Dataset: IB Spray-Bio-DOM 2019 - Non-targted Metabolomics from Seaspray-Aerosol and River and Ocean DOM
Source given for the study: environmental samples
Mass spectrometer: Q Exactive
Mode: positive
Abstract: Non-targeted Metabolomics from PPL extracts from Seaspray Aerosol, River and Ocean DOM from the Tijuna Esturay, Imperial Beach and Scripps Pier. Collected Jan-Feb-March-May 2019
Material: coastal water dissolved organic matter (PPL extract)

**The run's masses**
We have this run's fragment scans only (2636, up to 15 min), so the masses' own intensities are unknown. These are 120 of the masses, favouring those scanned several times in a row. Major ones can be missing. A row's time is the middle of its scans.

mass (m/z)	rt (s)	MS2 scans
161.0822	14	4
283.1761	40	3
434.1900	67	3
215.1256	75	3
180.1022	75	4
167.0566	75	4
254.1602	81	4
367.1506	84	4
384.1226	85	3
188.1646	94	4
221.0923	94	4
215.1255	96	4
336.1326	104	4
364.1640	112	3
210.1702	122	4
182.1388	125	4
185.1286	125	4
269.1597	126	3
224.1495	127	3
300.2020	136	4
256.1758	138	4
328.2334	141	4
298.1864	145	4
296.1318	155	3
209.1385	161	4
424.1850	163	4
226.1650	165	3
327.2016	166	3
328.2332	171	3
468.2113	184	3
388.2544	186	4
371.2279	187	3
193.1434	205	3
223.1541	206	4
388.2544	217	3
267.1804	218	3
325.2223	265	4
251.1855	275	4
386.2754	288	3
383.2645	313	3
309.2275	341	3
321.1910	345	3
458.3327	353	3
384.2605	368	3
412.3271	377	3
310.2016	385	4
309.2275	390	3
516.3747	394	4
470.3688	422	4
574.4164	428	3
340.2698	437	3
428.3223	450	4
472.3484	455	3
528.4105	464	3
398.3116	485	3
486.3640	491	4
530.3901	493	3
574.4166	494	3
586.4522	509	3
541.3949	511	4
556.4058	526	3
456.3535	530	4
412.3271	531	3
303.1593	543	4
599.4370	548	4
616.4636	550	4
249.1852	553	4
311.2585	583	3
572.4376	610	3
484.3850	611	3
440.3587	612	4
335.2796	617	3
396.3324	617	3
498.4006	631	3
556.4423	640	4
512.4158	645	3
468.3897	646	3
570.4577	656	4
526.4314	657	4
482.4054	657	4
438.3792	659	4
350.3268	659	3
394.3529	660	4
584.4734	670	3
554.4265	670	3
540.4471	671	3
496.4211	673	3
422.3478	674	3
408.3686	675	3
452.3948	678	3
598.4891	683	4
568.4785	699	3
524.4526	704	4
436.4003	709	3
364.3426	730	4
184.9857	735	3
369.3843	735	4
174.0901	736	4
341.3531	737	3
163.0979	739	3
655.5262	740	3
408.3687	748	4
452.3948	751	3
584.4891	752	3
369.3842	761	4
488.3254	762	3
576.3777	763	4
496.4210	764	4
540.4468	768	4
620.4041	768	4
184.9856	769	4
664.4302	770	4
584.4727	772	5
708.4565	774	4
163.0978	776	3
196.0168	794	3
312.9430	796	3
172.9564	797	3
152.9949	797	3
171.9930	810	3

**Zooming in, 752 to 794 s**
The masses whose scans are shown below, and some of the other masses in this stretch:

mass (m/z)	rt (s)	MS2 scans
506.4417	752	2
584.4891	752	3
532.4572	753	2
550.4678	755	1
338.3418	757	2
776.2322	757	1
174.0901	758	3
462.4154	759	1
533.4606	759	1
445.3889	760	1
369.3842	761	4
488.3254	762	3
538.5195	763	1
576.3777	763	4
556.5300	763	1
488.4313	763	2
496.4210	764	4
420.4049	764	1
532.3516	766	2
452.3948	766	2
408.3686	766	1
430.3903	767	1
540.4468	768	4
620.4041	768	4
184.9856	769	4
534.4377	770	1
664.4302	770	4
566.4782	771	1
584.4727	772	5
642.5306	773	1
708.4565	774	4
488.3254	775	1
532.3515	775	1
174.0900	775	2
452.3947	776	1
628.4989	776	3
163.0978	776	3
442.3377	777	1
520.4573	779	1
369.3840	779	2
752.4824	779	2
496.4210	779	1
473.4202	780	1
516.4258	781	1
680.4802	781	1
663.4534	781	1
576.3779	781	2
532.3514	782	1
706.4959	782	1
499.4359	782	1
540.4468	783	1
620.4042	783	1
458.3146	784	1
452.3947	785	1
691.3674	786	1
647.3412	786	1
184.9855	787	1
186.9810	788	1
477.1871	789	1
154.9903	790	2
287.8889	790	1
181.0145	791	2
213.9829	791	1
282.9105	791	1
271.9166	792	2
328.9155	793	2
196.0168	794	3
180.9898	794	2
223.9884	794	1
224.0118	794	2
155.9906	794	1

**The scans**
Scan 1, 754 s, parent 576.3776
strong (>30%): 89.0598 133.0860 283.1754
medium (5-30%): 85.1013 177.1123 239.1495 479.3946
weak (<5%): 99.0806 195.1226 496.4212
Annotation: Tentatively CCCCCCCCCCCCCCOCCOCCOCCOCCOCCOCCOS(=O)(=O)O or a related isomer (C26H54O10S, [M+NH4]+). (p = 0.52). Class: Organic sulfuric acids and derivatives.
Annotated peaks: 85.1013: C6H13+; 89.0598: C4H9O2+; 177.1123: C8H17O4+; 195.1226: C8H19O5+; 239.1495: C10H23O6+; 283.1754: C12H27O7+; 479.3946: C26H55O7+ (loss of H3NO3S)

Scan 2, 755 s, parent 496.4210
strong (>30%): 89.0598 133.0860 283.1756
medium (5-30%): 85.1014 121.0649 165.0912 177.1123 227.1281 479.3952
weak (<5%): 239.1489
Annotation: Tentatively 3,6,9,12,15,18-Hexaoxadotriacontan-1-ol, CCCCCCCCCCCCCCOCCOCCOCCOCCOCCOCCO or a related isomer (C26H54O7, [M+NH4]+). (p = 0.52). Class: Organooxygen compounds.
Annotated peaks: 85.1014: C6H13+; 121.0649: C8H9O+; 165.0912: C10H13O2+; 227.1281: C12H19O4+; 239.1489: C10H23O6+; 283.1756: C12H27O7+; 479.3952: C26H55O7+ (loss of NH3)
Possible structures for C26H54O7 [M+NH4]+ (probability): 3,6,9,12,15,18-Hexaoxadotriacontan-1-ol, CCCCCCCCCCCCCCOCCOCCOCCOCCOCCOCCO (35%); not listed (65%)

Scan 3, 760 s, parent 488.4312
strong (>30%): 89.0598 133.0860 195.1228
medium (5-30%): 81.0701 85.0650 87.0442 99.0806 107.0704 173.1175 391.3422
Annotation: Ion formula probably C28H58NO5+. (p = 0.80).
Annotated peaks: 81.0701: C6H9+; 85.0650: C5H9O+; 87.0442: C4H7O2+; 99.0806: C6H11O+; 107.0704: C4H11O3+; 173.1175: C9H17O3+; 195.1228: C8H19O5+; 391.3422: C22H47O5+ (loss of C6H11N)

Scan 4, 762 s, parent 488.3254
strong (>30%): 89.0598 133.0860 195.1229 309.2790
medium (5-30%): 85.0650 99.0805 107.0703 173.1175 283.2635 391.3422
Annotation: Likely CCCCCCCCCCCCCCOCCOCCOCCOCCOS(=O)(=O)O or a close isomer (C22H46O8S, [M+NH4]+). (p = 0.71).
Annotated peaks: 85.0650: C5H9O+; 89.0598: C4H9O2+; 99.0805: C6H11O+; 107.0703: C4H11O3+; 173.1175: C9H17O3+; 195.1229: C8H19O5+; 309.2790: C20H37O2+; 391.3422: C22H47O5+ (loss of H3NO3S)

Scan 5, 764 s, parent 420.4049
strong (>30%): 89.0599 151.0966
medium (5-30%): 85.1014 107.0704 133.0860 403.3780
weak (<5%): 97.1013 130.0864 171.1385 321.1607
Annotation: Tentatively 2-[2-(2-octadecoxyethoxy)ethoxy]ethanol, CCCCCCCCCCCCCCCCCCOCCOCCOCCO or a related isomer (C24H50O4, [M+NH4]+). (p = 0.65). Class: Organooxygen compounds.
Annotated peaks: 85.1014: C6H13+; 107.0704: C4H11O3+; 151.0966: C6H15O4+; 171.1385: C10H19O2+; 403.3780: C24H51O4+ (loss of NH3)

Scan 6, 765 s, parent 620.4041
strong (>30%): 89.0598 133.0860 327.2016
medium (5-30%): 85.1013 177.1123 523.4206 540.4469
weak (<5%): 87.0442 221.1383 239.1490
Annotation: Likely CCCCCCCCCCCCCCOCCOCCOCCOCCOCCOCCOCCOS(=O)(=O)O or a close isomer (C28H58O11S, [M+NH4]+). (p = 0.71). Class: Organic sulfuric acids and derivatives.
Annotated peaks: 85.1013: C6H13+; 89.0598: C4H9O2+; 177.1123: C8H17O4+; 221.1383: C10H21O5+; 239.1490: C10H23O6+; 327.2016: C14H31O8+; 523.4206: C28H59O8+ (loss of H3NO3S)

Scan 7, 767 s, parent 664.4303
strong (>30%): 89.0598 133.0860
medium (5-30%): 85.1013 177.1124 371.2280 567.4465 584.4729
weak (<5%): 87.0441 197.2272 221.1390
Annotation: Tentatively CCCCCCCCCCCCCCOCCOCCOCCOCCOCCOCCOCCOCCOS(=O)(=O)O or a related isomer (C30H62O12S, [M+NH4]+). (p = 0.69).
Annotated peaks: 85.1013: C6H13+; 87.0441: C4H7O2+; 89.0598: C4H9O2+; 177.1124: C8H17O4+; 197.2272: C14H29+; 221.1390: C10H21O5+; 371.2280: C16H35O9+; 567.4465: C30H63O9+ (loss of H3NO3S)

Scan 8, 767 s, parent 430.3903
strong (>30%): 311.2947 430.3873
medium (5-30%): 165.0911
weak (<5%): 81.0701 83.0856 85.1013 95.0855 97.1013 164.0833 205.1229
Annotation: Ion formula probably C25H52NO4+. This scan alone may not settle the call. (p = 0.78).
Annotated peaks: 165.0911: C10H13O2+; 311.2947: C20H39O2+; 430.3873: precursor
Possible structures for C25H52NO4 [M]+ (probability): bis(2-hydroxyethyl)-methyl-(2-octadecanoyloxyethyl)azanium, CCCCCCCCCCCCCCCCCC(=O)OCC[N+](C)(CCO)CCO (26%); not listed (74%)

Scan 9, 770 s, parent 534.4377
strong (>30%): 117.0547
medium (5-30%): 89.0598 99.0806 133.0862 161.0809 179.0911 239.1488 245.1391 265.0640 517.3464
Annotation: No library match. Candidate ion formulas, none certain: C29H60NO7+ 0.68. The first would be C29H56O7 as [M+NH4]+. If C29H60NO7+: assigned ions: 245.1391 C12H21O5+, 239.1488 C10H23O6+, 179.0911 C7H15O5+, 161.0809 C7H13O4+, 117.0547 C5H9O3+, 99.0806 C6H11O+.

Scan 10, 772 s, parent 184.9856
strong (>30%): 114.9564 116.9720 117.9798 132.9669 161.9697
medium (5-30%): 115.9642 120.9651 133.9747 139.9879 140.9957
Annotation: Reads as inorganic or metal-containing ion. (p = 0.80)

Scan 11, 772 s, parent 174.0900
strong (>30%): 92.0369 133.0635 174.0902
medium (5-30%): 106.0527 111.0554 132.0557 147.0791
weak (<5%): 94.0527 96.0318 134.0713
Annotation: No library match. No confident formula. Fragments with one fitting formula: 132.0557 C7H6N3+.

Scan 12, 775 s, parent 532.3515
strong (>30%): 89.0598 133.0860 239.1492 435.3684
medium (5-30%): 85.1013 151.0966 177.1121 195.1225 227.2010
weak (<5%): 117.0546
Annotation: Tentatively CCCCCCCCCCCCCCOCCOCCOCCOCCOCCOS(=O)(=O)O or a related isomer (C24H50O9S, [M+NH4]+). (p = 0.57). Class: Organic sulfuric acids and derivatives.
Annotated peaks: 85.1013: C6H13+; 89.0598: C4H9O2+; 151.0966: C6H15O4+; 177.1121: C8H17O4+; 195.1225: C8H19O5+; 227.2010: C14H27O2+; 239.1492: C10H23O6+; 435.3684: C24H51O6+ (loss of H3NO3S)

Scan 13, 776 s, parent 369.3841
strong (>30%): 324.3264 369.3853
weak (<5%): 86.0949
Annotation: Tentatively Stearamidopropyl dimethylamine, CCCCCCCCCCCCCCCCCC(=O)NCCCN(C)C or a related isomer (C23H48N2O, [M+H]+). (p = 0.51).
Annotated peaks: 324.3264: C21H42NO+ (loss of C2H7N); 369.3853: precursor
Possible structures for C23H48N2O [M+H]+ (probability): Stearamidopropyl dimethylamine, CCCCCCCCCCCCCCCCCC(=O)NCCCN(C)C (43%); not listed (57%)

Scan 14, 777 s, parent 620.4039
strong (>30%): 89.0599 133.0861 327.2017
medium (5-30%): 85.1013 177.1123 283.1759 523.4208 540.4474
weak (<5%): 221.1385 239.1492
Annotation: Likely CCCCCCCCCCCCCCOCCOCCOCCOCCOCCOCCOCCOS(=O)(=O)O or a close isomer (C28H58O11S, [M+NH4]+). (p = 0.71). Class: Organic sulfuric acids and derivatives.
Annotated peaks: 85.1013: C6H13+; 89.0599: C4H9O2+; 177.1123: C8H17O4+; 221.1385: C10H21O5+; 239.1492: C10H23O6+; 283.1759: C12H27O7+; 327.2017: C14H31O8+; 523.4208: C28H59O8+ (loss of H3NO3S)

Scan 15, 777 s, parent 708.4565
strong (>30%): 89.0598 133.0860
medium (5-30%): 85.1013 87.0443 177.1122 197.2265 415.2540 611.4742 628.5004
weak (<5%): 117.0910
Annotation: C32H70NO13S+; most likely C32H66O13S as [M+NH4]+. No structure assigned. (p = 0.85).
Annotated peaks: 85.1013: C6H13+; 87.0443: C4H7O2+; 89.0598: C4H9O2+; 117.0910: C6H13O2+; 177.1122: C8H17O4+; 197.2265: C14H29+; 415.2540: C18H39O10+; 611.4742: C32H67O10+ (loss of H3NO3S)
Possible structures for C32H66O13S [M+NH4]+ (probability): CCCCCCCCCCCCCCOCCOCCOCCOCCOCCOCCOCCOCCOCCOS(=O)(=O)O (50%); not listed (50%)

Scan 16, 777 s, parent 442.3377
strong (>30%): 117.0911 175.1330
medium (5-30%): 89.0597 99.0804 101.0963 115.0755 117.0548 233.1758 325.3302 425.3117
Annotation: Likely PPG (7), CC(O)COC(C)COC(C)COC(C)COC(C)COC(C)COC(C)CO or a close isomer (C21H44O8, [M+NH4]+). (p = 0.84). Class: Organooxygen compounds.
Annotated peaks: 89.0597: C4H9O2+; 99.0804: C6H11O+; 101.0963: C6H13O+; 115.0755: C6H11O2+; 117.0548: C5H9O3+; 117.0911: C6H13O2+; 175.1330: C9H19O3+; 233.1758: C12H25O4+; 425.3117: C21H45O8+ (loss of NH3)
Possible structures for C21H44O8 [M+NH4]+ (probability): PPG (7), CC(O)COC(C)COC(C)COC(C)COC(C)COC(C)COC(C)CO (37%); CC(O)COCC(C)OCC(C)OCC(C)OCC(C)OCC(C)OCC(C)O (4%); not listed (59%)

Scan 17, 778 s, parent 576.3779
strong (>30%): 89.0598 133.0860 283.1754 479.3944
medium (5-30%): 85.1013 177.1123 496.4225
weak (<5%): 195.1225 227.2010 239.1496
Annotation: Tentatively CCCCCCCCCCCCCCOCCOCCOCCOCCOCCOCCOS(=O)(=O)O or a related isomer (C26H54O10S, [M+NH4]+). (p = 0.53). Class: Organic sulfuric acids and derivatives.
Annotated peaks: 85.1013: C6H13+; 89.0598: C4H9O2+; 177.1123: C8H17O4+; 195.1225: C8H19O5+; 239.1496: C10H23O6+; 283.1754: C12H27O7+; 479.3944: C26H55O7+ (loss of H3NO3S)

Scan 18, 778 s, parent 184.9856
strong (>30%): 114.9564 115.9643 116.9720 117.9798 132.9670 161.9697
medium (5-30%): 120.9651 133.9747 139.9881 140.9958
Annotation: Reads as inorganic or metal-containing ion. (p = 0.80)

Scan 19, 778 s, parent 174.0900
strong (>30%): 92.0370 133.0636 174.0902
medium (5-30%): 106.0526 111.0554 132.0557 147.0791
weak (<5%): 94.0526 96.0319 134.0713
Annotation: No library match. No confident formula. Fragments with one fitting formula: 132.0557 C7H6N3+.

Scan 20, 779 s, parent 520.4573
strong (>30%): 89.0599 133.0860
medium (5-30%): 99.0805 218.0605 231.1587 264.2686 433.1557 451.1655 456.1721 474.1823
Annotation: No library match. Candidate ion formulas, none certain: C29H62NO6+ 0.27. Fragments with one fitting formula: 99.0805 C6H11O+, 89.0599 C4H9O2+. Possible markers: 89.0599 (polyethylene glycol unit).

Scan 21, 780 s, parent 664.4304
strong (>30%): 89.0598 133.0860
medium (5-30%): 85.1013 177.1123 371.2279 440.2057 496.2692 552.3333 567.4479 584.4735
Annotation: Tentatively CCCCCCCCCCCCCCOCCOCCOCCOCCOCCOCCOCCOCCOS(=O)(=O)O or a related isomer (C30H62O12S, [M+NH4]+). (p = 0.68). Class: Organic sulfuric acids and derivatives.
Annotated peaks: 85.1013: C6H13+; 89.0598: C4H9O2+; 177.1123: C8H17O4+; 371.2279: C16H35O9+; 567.4479: C30H63O9+ (loss of H3NO3S)

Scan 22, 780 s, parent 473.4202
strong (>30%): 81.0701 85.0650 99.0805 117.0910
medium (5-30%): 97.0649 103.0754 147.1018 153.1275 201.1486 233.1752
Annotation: Level 4: C28H56O5 | [M+H]+.
Annotated peaks: 81.0701: C6H9+; 85.0650: C5H9O+; 97.0649: C6H9O+; 99.0805: C6H11O+; 103.0754: C5H11O2+; 117.0910: C6H13O2+; 147.1018: C7H15O3+; 153.1275: C10H17O+; 201.1486: C11H21O3+; 233.1752: C12H25O4+

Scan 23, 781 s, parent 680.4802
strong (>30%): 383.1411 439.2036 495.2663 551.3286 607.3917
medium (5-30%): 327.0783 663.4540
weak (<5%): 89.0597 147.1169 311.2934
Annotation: [M+NH4]+ of C42H63O4P, probably Tris(2,4-di-tert-butylphenyl)phosphate, CC(C)(C)c1ccc(OP(=O)(Oc2ccc(C(C)(C)C)cc2C(C)(C)C)Oc2ccc(C(C)(C)C)cc2C(C)(C)C)c(C(C)(C)C)c1. (p = 0.84). Class: Organic phosphoric acids and derivatives.
Annotated peaks: 327.0783: C18H16O4P+; 383.1411: C22H24O4P+; 439.2036: C26H32O4P+; 495.2663: C30H40O4P+; 551.3286: C34H48O4P+; 607.3917: C38H56O4P+ (loss of C4H11N); 663.4540: C42H64O4P+ (loss of NH3)
Possible structures for C42H63O4P [M+NH4]+ (probability): Tris(2,4-di-tert-butylphenyl)phosphate, CC(C)(C)c1ccc(OP(=O)(Oc2ccc(C(C)(C)C)cc2C(C)(C)C)Oc2ccc(C(C)(C)C)cc2C(C)(C)C)c(C(C)(C)C)c1 (84%); not listed (16%)

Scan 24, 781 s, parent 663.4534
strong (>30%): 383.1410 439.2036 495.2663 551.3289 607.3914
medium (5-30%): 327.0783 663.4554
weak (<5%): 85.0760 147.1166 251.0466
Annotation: Comes out with scan 23, and the two masses fit one molecule, C42H63O4P, as [M+NH4]+ there and [M+H]+ here. Level 2: Tris(2,4-di-tert-butylphenyl)phosphate | C42H63O4P | [M+H]+ | CC(C)(C)c1ccc(OP(=O)(Oc2ccc(C(C)(C)C)cc2C(C)(C)C)Oc2ccc(C(C)(C)C)cc2C(C)(C)C)c(C(C)(C)C)c1 Regioisomers cannot be ruled out by MS2. Class: Organic acids and derivatives > Organic phosphoric acids and derivatives.
Annotated peaks: 383.1410: C22H24O4P+; 439.2036: C26H32O4P+; 495.2663: C30H40O4P+; 551.3289: C34H48O4P+; 607.3914: C38H56O4P+ (loss of C4H8); 663.4554: precursor

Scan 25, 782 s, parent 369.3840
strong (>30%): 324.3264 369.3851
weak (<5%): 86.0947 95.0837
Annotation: Likely Stearamidopropyl dimethylamine, CCCCCCCCCCCCCCCCCC(=O)NCCCN(C)C or a close isomer (C23H48N2O, [M+H]+). (p = 0.81). Class: Fatty Acyls.
Annotated peaks: 324.3264: C21H42NO+ (loss of C2H7N); 369.3851: precursor

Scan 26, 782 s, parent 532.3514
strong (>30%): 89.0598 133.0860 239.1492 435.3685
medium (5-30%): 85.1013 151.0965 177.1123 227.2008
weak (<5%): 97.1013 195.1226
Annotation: Tentatively CCCCCCCCCCCCCCOCCOCCOCCOCCOCCOS(=O)(=O)O or a related isomer (C24H50O9S, [M+NH4]+). (p = 0.57). Class: Organic sulfuric acids and derivatives.
Annotated peaks: 85.1013: C6H13+; 89.0598: C4H9O2+; 97.1013: C7H13+; 151.0965: C6H15O4+; 177.1123: C8H17O4+; 195.1226: C8H19O5+; 227.2008: C14H27O2+; 239.1492: C10H23O6+; 435.3685: C24H51O6+ (loss of H3NO3S)

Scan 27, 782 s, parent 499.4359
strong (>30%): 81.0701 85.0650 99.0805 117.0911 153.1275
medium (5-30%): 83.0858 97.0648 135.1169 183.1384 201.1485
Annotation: Ion formula probably C30H59O5+. (p = 0.80).
Annotated peaks: 81.0701: C6H9+; 83.0858: C6H11+; 85.0650: C5H9O+; 97.0648: C6H9O+; 99.0805: C6H11O+; 117.0911: C6H13O2+; 135.1169: C10H15+; 153.1275: C10H17O+; 183.1384: C11H19O2+; 201.1485: C11H21O3+

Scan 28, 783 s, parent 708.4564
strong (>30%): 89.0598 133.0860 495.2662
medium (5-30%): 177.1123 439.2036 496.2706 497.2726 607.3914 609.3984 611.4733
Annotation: C32H70NO13S+; most likely C32H66O13S as [M+NH4]+. No structure assigned. (p = 0.81). Class: Organic sulfuric acids and derivatives. This scan alone may not settle the call.
Annotated peaks: 89.0598: C4H9O2+; 177.1123: C8H17O4+; 611.4733: C32H67O10+ (loss of H3NO3S)
Possible structures for C32H66O13S [M+NH4]+ (probability): CCCCCCCCCCCCCCOCCOCCOCCOCCOCCOCCOCCOCCOCCOS(=O)(=O)O (40%); not listed (60%)

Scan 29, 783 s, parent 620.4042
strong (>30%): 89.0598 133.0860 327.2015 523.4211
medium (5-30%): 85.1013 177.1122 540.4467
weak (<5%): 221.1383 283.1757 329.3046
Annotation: Likely CCCCCCCCCCCCCCOCCOCCOCCOCCOCCOCCOCCOS(=O)(=O)O or a close isomer (C28H58O11S, [M+NH4]+). (p = 0.72). Class: Organic sulfuric acids and derivatives.
Annotated peaks: 85.1013: C6H13+; 89.0598: C4H9O2+; 177.1122: C8H17O4+; 221.1383: C10H21O5+; 283.1757: C12H27O7+; 327.2015: C14H31O8+; 523.4211: C28H59O8+ (loss of H3NO3S)

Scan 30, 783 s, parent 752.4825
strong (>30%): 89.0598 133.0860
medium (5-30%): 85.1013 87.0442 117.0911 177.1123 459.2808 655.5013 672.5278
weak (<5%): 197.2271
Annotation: Tentatively CCCCCCCCCCCCCCOCCOCCOCCOCCOCCOCCOCCOCCOCCOCCOS(=O)(=O)O or a related isomer (C34H70O14S, [M+NH4]+). (p = 0.57).
Annotated peaks: 85.1013: C6H13+; 87.0442: C4H7O2+; 89.0598: C4H9O2+; 117.0911: C6H13O2+; 177.1123: C8H17O4+; 197.2271: C14H29+; 459.2808: C20H43O11+; 655.5013: C34H71O11+ (loss of H3NO3S)

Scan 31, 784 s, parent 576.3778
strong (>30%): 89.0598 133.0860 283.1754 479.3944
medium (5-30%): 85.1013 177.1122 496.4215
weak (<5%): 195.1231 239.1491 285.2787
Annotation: Tentatively CCCCCCCCCCCCCCOCCOCCOCCOCCOCCOCCOS(=O)(=O)O or a related isomer (C26H54O10S, [M+NH4]+). (p = 0.53). Class: Organic sulfuric acids and derivatives.
Annotated peaks: 85.1013: C6H13+; 89.0598: C4H9O2+; 177.1122: C8H17O4+; 283.1754: C12H27O7+; 479.3944: C26H55O7+ (loss of H3NO3S)

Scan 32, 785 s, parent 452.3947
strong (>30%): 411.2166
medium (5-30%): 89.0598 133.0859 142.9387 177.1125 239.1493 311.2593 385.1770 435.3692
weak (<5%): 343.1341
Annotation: The ion is C24H54NO6+. This scan alone may not settle the call. Much of the strong signal is not assigned to this ion.

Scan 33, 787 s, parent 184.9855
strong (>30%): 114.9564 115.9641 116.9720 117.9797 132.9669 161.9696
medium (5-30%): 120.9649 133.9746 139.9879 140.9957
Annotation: Reads as inorganic or metal-containing ion. (p = 0.80)

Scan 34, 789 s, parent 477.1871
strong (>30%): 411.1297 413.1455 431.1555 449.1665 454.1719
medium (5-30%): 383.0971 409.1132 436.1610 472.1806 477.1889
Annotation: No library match. No confident formula.

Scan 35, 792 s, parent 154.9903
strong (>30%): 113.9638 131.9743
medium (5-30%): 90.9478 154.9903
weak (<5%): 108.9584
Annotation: Reads as inorganic or metal-containing ion. (p = 0.80)

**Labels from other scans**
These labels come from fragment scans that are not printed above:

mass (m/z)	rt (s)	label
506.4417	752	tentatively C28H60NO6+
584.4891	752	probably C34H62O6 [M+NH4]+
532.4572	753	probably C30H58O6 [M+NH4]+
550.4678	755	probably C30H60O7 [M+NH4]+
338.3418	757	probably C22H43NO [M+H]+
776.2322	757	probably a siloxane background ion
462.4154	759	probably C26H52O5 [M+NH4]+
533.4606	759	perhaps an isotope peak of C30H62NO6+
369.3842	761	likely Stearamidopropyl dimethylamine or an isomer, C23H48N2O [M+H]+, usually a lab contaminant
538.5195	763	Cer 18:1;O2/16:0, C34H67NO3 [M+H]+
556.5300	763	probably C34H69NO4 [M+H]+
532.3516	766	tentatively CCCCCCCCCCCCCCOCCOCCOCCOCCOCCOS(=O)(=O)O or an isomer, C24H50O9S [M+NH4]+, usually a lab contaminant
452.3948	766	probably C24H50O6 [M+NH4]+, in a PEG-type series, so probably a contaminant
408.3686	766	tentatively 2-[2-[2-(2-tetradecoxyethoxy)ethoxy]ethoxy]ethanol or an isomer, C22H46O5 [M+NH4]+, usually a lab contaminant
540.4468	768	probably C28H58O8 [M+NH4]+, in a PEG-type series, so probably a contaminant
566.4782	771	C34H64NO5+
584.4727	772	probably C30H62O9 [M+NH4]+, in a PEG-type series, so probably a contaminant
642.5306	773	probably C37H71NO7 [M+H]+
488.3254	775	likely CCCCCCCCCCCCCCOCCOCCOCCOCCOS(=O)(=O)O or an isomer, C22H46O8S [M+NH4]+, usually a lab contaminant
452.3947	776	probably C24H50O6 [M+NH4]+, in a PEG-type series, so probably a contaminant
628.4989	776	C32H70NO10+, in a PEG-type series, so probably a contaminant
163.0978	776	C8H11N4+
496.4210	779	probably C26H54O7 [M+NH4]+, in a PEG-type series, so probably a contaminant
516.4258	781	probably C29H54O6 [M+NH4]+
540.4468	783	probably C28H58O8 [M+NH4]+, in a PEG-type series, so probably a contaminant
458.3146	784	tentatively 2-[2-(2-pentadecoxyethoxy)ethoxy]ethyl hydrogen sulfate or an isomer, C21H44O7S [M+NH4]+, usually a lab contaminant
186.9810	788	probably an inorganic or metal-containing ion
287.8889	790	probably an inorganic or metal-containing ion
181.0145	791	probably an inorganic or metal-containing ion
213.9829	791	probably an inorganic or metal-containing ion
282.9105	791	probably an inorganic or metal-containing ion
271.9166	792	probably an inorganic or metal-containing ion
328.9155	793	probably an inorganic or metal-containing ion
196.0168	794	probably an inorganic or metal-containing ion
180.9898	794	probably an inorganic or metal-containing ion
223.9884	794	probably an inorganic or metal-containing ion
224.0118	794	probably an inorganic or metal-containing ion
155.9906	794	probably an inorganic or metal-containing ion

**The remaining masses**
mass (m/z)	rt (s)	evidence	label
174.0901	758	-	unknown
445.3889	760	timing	probably [M+H]+ of the molecule that gives 462.4154 (C26H52O5)
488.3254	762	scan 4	likely CCCCCCCCCCCCCCOCCOCCOCCOCCOS(=O)(=O)O or an isomer, C22H46O8S [M+NH4]+, usually a lab contaminant
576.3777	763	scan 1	tentatively CCCCCCCCCCCCCCOCCOCCOCCOCCOCCOCCOS(=O)(=O)O or an isomer, C26H54O10S [M+NH4]+, usually a lab contaminant
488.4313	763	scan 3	tentatively C28H58NO5+
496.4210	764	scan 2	tentatively 3,6,9,12,15,18-Hexaoxadotriacontan-1-ol or an isomer, C26H54O7 [M+NH4]+, usually a lab contaminant
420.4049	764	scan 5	tentatively 2-[2-(2-octadecoxyethoxy)ethoxy]ethanol or an isomer, C24H50O4 [M+NH4]+, usually a lab contaminant
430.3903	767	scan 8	tentatively C25H52NO4+
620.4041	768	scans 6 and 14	likely CCCCCCCCCCCCCCOCCOCCOCCOCCOCCOCCOCCOS(=O)(=O)O or an isomer, C28H58O11S [M+NH4]+, usually a lab contaminant
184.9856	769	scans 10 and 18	probably an inorganic or metal-containing ion
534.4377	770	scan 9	unknown
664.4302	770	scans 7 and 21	tentatively CCCCCCCCCCCCCCOCCOCCOCCOCCOCCOCCOCCOCCOS(=O)(=O)O or an isomer, C30H62O12S [M+NH4]+, usually a lab contaminant
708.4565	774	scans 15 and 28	probably C32H66O13S [M+NH4]+, in a PEG-type series, so probably a contaminant
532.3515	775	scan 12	tentatively CCCCCCCCCCCCCCOCCOCCOCCOCCOCCOS(=O)(=O)O or an isomer, C24H50O9S [M+NH4]+, usually a lab contaminant
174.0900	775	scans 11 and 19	unknown
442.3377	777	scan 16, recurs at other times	likely PPG (7) or an isomer, C21H44O8 [M+NH4]+, usually a lab contaminant (perhaps background, or a peak's tail)
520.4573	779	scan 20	unknown
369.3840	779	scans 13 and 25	likely Stearamidopropyl dimethylamine or an isomer, C23H48N2O [M+H]+, usually a lab contaminant
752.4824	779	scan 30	tentatively CCCCCCCCCCCCCCOCCOCCOCCOCCOCCOCCOCCOCCOCCOCCOS(=O)(=O)O or an isomer, C34H70O14S [M+NH4]+, usually a lab contaminant
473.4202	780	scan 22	probably C28H56O5 [M+H]+
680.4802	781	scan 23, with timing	probably [M+NH4]+ of the molecule that gives 663.4534 (putatively Tris(2,4-di-tert-butylphenyl)phosphate), usually a lab contaminant
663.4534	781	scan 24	putatively Tris(2,4-di-tert-butylphenyl)phosphate, C42H63O4P [M+H]+, usually a lab contaminant
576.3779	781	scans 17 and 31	tentatively CCCCCCCCCCCCCCOCCOCCOCCOCCOCCOCCOS(=O)(=O)O or an isomer, C26H54O10S [M+NH4]+, usually a lab contaminant
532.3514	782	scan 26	tentatively CCCCCCCCCCCCCCOCCOCCOCCOCCOCCOS(=O)(=O)O or an isomer, C24H50O9S [M+NH4]+, usually a lab contaminant
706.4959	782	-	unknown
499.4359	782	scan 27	tentatively C30H59O5+
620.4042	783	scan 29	likely CCCCCCCCCCCCCCOCCOCCOCCOCCOCCOCCOCCOS(=O)(=O)O or an isomer, C28H58O11S [M+NH4]+, usually a lab contaminant
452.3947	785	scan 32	probably C24H54NO6+ (the spectrum may be mixed), in a PEG-type series, so probably a contaminant
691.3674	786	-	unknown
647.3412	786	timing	probably [M+2Na-H]+ of the molecule that gives 620.4042 (C28H58O11S), usually a lab contaminant
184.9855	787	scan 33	probably an inorganic or metal-containing ion
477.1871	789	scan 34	unknown
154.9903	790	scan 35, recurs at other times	probably an inorganic or metal-containing ion (perhaps background, or a peak's tail)

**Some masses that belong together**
- At 759 s, 2 masses probably come from one molecule, C26H52O5: 462.4154 [M+NH4]+ and 445.3889 [M+H]+.
- At 781 s, 2 masses probably come from one molecule, putatively Tris(2,4-di-tert-butylphenyl)phosphate (C42H63O4P), usually a lab contaminant: 663.4534 [M+H]+ and 680.4802 [M+NH4]+.
- At 783 s, 2 masses probably come from one molecule, likely CCCCCCCCCCCCCCOCCOCCOCCOCCOCCOCCOCCOS(=O)(=O)O or an isomer (C28H58O11S), usually a lab contaminant: 620.4042 [M+NH4]+ and 647.3412 [M+2Na-H]+.